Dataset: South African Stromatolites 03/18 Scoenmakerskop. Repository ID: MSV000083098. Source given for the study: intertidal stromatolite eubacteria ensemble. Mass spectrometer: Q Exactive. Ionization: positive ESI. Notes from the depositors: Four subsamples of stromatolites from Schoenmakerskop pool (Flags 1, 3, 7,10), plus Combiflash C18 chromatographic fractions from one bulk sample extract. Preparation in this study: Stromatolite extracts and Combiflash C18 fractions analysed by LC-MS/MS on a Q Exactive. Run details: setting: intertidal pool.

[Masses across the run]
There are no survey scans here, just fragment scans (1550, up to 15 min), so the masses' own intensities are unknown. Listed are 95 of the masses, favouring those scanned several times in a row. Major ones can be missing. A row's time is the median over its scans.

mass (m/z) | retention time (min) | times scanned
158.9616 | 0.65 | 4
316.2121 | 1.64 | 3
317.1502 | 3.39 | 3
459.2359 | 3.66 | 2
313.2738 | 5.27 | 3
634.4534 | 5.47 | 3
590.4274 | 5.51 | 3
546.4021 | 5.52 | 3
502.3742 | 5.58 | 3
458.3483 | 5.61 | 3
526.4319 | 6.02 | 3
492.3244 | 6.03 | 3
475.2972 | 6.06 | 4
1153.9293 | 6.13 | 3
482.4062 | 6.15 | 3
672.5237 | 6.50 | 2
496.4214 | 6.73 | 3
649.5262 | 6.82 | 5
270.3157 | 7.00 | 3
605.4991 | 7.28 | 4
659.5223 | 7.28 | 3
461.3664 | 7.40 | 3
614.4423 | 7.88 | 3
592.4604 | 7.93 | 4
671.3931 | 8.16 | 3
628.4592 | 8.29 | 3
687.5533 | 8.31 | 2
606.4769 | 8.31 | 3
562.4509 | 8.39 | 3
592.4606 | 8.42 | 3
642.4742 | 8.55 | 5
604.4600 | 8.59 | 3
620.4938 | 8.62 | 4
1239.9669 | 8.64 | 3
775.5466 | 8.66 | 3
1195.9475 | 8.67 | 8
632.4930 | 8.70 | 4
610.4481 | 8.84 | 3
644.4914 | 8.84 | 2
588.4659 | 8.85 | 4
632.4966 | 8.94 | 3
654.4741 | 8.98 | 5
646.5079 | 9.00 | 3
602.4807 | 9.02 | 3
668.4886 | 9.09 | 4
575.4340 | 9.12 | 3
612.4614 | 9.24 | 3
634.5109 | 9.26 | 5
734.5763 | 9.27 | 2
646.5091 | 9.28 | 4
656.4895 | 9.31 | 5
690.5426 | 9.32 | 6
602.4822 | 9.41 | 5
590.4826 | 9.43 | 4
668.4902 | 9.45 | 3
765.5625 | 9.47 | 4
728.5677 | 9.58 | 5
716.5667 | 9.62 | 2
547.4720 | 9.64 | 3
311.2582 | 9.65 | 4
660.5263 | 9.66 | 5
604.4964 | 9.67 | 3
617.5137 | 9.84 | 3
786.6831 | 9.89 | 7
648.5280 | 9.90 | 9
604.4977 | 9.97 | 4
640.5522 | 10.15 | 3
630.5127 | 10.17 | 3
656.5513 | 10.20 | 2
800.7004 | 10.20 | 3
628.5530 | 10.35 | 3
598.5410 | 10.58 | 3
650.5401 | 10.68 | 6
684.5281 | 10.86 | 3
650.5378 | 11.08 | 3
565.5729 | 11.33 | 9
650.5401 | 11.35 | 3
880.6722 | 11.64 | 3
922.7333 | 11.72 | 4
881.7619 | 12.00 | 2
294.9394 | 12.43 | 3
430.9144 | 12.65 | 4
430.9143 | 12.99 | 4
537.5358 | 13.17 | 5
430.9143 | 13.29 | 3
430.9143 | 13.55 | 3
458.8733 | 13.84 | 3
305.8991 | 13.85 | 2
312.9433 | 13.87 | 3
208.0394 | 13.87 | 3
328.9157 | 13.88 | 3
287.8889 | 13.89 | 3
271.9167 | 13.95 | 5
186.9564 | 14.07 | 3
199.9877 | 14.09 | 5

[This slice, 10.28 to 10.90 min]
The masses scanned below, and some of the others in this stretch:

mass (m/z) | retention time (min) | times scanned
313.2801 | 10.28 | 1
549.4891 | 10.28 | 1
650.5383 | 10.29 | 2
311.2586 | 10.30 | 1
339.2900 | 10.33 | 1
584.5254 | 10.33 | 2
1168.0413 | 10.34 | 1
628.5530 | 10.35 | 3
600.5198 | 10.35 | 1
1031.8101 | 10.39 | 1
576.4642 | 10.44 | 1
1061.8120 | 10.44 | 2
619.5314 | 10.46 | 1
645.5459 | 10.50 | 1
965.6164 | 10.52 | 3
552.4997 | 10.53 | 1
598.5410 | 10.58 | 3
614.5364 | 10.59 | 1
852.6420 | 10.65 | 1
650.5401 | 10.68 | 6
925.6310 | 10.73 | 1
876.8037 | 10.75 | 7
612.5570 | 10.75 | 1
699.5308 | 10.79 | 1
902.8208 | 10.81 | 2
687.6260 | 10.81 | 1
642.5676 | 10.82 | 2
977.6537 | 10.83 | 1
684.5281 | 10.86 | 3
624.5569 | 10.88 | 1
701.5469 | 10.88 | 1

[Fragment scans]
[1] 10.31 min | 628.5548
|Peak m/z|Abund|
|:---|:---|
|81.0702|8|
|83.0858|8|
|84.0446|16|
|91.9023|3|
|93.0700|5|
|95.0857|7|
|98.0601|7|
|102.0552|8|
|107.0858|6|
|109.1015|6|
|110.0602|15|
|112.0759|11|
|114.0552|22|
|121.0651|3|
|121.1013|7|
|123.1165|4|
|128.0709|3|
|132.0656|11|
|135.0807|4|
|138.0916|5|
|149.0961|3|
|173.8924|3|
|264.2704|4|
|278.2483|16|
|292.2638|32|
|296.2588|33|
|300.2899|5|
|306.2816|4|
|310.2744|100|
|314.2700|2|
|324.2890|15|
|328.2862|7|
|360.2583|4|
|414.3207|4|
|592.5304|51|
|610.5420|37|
Tentatively the lipid Cer 37:1;O5 (C37H73NO6, [M+H]+).

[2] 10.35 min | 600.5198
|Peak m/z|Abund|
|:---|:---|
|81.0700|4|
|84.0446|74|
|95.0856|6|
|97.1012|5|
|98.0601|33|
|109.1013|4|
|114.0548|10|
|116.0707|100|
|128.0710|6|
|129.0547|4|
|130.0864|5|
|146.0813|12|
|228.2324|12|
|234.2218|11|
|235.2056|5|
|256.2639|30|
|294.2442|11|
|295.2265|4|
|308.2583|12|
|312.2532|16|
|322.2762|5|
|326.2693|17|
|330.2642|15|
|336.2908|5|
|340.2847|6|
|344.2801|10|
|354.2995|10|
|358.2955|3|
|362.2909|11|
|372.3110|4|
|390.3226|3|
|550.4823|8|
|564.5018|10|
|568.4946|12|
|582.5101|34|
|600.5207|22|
C35H70NO6+; most likely C35H69NO6 as [M+H]+. No structure assigned.

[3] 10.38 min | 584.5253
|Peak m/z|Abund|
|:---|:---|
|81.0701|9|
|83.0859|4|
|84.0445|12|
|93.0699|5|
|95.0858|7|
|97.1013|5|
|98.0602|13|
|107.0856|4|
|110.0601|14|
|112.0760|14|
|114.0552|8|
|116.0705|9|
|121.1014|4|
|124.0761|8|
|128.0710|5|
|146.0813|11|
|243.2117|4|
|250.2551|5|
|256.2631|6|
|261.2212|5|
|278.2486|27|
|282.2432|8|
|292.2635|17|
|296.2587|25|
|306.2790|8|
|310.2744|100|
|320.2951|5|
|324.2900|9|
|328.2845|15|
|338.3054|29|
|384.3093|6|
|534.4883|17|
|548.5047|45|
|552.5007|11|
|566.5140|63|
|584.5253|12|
Composition C35H70NO5+; not identified further.

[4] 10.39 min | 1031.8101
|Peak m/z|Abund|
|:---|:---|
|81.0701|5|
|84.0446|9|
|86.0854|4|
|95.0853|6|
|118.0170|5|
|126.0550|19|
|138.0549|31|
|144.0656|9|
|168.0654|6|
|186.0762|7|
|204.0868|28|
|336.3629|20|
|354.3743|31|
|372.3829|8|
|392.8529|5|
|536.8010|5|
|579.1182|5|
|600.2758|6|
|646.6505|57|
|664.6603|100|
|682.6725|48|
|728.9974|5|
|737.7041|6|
Small ions: 144.0656 C6H10NO3+, 138.0549 C7H8NO2+, 126.0550 C6H8NO2+, 95.0853 C7H11+, 84.0446 C4H6NO+. No formula scored well. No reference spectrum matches.

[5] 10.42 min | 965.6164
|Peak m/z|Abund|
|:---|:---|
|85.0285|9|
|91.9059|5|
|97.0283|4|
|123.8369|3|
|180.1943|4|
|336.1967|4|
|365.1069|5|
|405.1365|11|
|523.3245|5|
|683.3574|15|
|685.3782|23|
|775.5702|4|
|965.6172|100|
Small ions: 97.0283 C5H5O2+, 85.0285 C4H5O2+. No formula scored well. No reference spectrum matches.

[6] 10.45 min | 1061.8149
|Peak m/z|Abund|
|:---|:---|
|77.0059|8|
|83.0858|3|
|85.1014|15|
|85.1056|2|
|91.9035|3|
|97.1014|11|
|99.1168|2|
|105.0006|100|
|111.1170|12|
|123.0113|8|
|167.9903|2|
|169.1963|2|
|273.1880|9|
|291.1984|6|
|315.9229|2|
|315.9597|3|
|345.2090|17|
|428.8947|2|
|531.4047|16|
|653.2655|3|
Tentative composition C60H117O10S2+.

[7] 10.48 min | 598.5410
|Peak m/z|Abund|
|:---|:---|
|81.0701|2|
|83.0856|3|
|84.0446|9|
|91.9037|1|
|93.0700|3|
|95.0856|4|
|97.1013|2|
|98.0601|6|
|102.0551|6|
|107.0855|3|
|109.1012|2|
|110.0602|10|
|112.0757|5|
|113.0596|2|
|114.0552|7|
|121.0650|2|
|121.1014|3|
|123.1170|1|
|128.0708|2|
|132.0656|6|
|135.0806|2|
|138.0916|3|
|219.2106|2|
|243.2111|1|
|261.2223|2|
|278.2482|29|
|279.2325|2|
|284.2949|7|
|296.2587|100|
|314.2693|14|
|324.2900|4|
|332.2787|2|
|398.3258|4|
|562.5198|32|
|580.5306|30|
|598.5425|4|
Mass differences fit H2O to 580.5306, 2 H2O to 562.5198. Tentatively the lipid Cer 36:1;O4 (C36H71NO5, [M+H]+).

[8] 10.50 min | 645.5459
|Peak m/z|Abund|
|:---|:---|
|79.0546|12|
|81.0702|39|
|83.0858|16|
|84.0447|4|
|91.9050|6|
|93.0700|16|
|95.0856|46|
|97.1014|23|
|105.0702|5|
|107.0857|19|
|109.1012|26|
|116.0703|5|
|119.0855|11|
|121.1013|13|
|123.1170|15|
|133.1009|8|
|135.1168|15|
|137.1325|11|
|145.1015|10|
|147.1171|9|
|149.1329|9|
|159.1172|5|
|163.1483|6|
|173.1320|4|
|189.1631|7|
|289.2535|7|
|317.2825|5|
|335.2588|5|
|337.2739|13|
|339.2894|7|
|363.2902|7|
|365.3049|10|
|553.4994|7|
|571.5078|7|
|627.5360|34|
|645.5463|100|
Mass differences fit H2O to 627.5360. Tentative composition C41H73O5+.

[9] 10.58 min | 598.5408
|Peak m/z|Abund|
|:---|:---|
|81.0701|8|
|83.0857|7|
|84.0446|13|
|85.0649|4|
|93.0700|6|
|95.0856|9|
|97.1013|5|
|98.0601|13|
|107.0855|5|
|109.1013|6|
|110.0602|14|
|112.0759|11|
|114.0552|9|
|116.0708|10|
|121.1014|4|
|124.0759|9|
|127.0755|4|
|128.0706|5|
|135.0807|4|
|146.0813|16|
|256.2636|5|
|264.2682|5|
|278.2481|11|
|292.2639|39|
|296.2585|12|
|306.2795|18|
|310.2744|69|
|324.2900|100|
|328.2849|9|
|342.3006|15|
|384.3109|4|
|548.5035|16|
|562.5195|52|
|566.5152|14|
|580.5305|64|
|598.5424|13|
C36H72NO5+; most likely C36H71NO5 as [M+H]+. No structure assigned.

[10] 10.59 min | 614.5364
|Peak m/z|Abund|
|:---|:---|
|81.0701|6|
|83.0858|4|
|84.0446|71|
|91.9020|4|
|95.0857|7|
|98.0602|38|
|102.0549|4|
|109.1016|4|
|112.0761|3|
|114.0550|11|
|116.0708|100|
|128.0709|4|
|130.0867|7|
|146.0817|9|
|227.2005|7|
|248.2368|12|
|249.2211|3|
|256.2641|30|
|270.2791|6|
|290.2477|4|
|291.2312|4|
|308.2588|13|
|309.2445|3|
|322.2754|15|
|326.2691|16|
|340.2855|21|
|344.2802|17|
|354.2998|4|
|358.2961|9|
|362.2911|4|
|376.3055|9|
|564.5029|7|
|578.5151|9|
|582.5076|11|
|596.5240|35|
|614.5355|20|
C36H72NO6+; most likely C36H71NO6 as [M+H]+. No structure assigned.

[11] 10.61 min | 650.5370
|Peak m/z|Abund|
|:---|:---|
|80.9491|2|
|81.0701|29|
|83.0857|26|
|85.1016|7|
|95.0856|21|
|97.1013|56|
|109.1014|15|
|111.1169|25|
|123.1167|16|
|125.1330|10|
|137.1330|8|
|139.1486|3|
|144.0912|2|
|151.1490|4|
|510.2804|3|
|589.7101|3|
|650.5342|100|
Small ions: 111.1169 C8H15+, 97.1013 C7H13+, 95.0856 C7H11+, 83.0857 C6H11+, 81.0701 C6H9+. Candidate ion formulas, none certain: C39H72NO6+ 0.81. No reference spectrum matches.

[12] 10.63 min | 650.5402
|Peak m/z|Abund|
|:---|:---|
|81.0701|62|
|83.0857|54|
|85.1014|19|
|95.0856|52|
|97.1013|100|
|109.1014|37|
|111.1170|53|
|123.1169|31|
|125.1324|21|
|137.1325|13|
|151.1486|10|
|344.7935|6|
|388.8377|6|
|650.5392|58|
Small ions: 111.1170 C8H15+, 97.1013 C7H13+, 95.0856 C7H11+, 83.0857 C6H11+, 81.0701 C6H9+. Candidate ion formulas, none certain: C45H68N3+ 0.08. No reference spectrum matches.

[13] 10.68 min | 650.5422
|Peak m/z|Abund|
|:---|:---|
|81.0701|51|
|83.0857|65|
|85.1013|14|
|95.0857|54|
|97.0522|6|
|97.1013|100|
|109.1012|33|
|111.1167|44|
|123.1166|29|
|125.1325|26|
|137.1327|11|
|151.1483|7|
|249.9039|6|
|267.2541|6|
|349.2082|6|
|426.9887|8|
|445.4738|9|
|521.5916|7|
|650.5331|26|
Small ions: 111.1167 C8H15+, 97.1013 C7H13+, 95.0857 C7H11+, 83.0857 C6H11+, 81.0701 C6H9+. No formula scored well. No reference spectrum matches.

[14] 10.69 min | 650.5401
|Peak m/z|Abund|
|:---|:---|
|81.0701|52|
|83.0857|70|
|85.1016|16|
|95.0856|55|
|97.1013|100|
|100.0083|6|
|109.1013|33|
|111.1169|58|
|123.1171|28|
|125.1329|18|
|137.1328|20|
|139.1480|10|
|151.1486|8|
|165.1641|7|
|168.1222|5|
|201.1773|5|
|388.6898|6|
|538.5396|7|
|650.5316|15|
Small ions: 111.1169 C8H15+, 97.1013 C7H13+, 95.0856 C7H11+, 83.0857 C6H11+, 81.0701 C6H9+. Candidate ion formulas, none certain: C36H76NO6S+ 0.33. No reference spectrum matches.

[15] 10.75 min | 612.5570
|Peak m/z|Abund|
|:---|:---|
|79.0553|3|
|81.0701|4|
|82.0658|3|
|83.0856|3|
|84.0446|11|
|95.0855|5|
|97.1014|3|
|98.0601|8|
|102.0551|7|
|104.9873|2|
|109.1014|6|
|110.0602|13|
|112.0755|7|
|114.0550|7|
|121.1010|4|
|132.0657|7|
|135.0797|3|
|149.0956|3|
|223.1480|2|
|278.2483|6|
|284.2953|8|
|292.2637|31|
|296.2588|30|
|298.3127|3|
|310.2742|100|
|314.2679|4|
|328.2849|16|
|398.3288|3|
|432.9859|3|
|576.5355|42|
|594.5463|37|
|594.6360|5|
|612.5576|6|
Mass differences fit H2O to 594.5463, 2 H2O to 576.5355. Tentatively the lipid Cer 37:1;O4 (C37H73NO5, [M+H]+).

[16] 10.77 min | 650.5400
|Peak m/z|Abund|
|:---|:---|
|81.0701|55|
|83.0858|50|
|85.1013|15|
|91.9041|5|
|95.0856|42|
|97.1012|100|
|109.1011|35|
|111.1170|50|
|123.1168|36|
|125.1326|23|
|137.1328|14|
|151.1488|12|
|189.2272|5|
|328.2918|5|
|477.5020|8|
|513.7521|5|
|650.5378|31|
Small ions: 111.1170 C8H15+, 97.1012 C7H13+, 95.0856 C7H11+, 83.0858 C6H11+, 81.0701 C6H9+. No formula scored well. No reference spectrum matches.

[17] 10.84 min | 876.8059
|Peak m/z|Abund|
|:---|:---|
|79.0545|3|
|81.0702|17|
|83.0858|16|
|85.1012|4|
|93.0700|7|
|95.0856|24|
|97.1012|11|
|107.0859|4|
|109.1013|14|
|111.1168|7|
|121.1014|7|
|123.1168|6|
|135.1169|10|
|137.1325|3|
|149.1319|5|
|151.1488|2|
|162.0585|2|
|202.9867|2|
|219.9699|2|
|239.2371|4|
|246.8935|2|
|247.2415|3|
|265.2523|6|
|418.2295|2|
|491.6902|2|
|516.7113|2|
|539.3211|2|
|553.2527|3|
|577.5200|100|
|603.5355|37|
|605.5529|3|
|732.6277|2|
[M+NH4]+ of TG 52:2, C55H102O6 (rule-based lipid annotation). Sum composition; the individual chains are not resolved.

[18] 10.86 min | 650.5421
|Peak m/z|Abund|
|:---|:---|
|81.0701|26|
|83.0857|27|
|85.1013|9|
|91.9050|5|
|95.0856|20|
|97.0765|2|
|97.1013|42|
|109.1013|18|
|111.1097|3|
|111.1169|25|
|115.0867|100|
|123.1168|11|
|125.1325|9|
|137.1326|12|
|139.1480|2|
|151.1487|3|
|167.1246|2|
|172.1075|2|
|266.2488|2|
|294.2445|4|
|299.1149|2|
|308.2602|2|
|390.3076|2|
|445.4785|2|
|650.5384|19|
Small ions: 115.0867 C5H11N2O+, 111.1169 C8H15+, 97.1013 C7H13+, 83.0857 C6H11+, 81.0701 C6H9+. No formula scored well. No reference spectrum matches.

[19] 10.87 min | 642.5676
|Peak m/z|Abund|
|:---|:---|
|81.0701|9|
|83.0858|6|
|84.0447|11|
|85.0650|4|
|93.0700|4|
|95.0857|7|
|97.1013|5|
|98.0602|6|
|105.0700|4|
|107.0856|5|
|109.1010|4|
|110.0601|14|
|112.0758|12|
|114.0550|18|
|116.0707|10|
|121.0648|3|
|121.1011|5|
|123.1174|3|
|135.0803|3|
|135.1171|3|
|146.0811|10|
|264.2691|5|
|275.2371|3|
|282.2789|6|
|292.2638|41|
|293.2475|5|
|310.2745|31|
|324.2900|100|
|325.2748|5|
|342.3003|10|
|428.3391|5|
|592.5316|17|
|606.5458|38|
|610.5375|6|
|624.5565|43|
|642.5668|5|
Composition C38H76NO6+; not identified further.

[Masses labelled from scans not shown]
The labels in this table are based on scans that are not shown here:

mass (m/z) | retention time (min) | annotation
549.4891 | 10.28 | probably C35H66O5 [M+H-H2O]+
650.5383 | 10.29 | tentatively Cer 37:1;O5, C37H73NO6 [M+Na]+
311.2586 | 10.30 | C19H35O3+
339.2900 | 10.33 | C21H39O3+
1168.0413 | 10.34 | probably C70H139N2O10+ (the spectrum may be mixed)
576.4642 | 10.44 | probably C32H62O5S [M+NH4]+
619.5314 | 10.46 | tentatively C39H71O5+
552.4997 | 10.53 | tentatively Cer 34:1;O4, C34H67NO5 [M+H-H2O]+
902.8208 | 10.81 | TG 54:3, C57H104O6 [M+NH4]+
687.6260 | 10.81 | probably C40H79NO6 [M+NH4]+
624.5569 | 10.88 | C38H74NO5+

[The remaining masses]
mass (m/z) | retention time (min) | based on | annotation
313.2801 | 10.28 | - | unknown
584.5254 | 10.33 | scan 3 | C35H70NO5+
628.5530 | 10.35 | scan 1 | tentatively Cer 37:1;O5, C37H73NO6 [M+H]+
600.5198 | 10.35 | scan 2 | probably C35H69NO6 [M+H]+
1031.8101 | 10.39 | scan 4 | unknown
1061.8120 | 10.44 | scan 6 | tentatively C60H117O10S2+
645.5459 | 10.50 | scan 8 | tentatively C41H73O5+
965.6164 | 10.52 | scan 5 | unknown
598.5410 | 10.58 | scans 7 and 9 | tentatively Cer 36:1;O4, C36H71NO5 [M+H]+
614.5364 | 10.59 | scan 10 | probably C36H71NO6 [M+H]+
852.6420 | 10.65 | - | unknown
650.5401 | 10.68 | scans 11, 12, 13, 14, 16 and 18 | unknown
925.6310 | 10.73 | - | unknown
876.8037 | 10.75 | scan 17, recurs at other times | TG 52:2, C55H102O6 [M+NH4]+ (perhaps background, or a peak's tail)
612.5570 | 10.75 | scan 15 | tentatively Cer 37:1;O4, C37H73NO5 [M+H]+
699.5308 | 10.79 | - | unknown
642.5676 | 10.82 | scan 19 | C38H76NO6+
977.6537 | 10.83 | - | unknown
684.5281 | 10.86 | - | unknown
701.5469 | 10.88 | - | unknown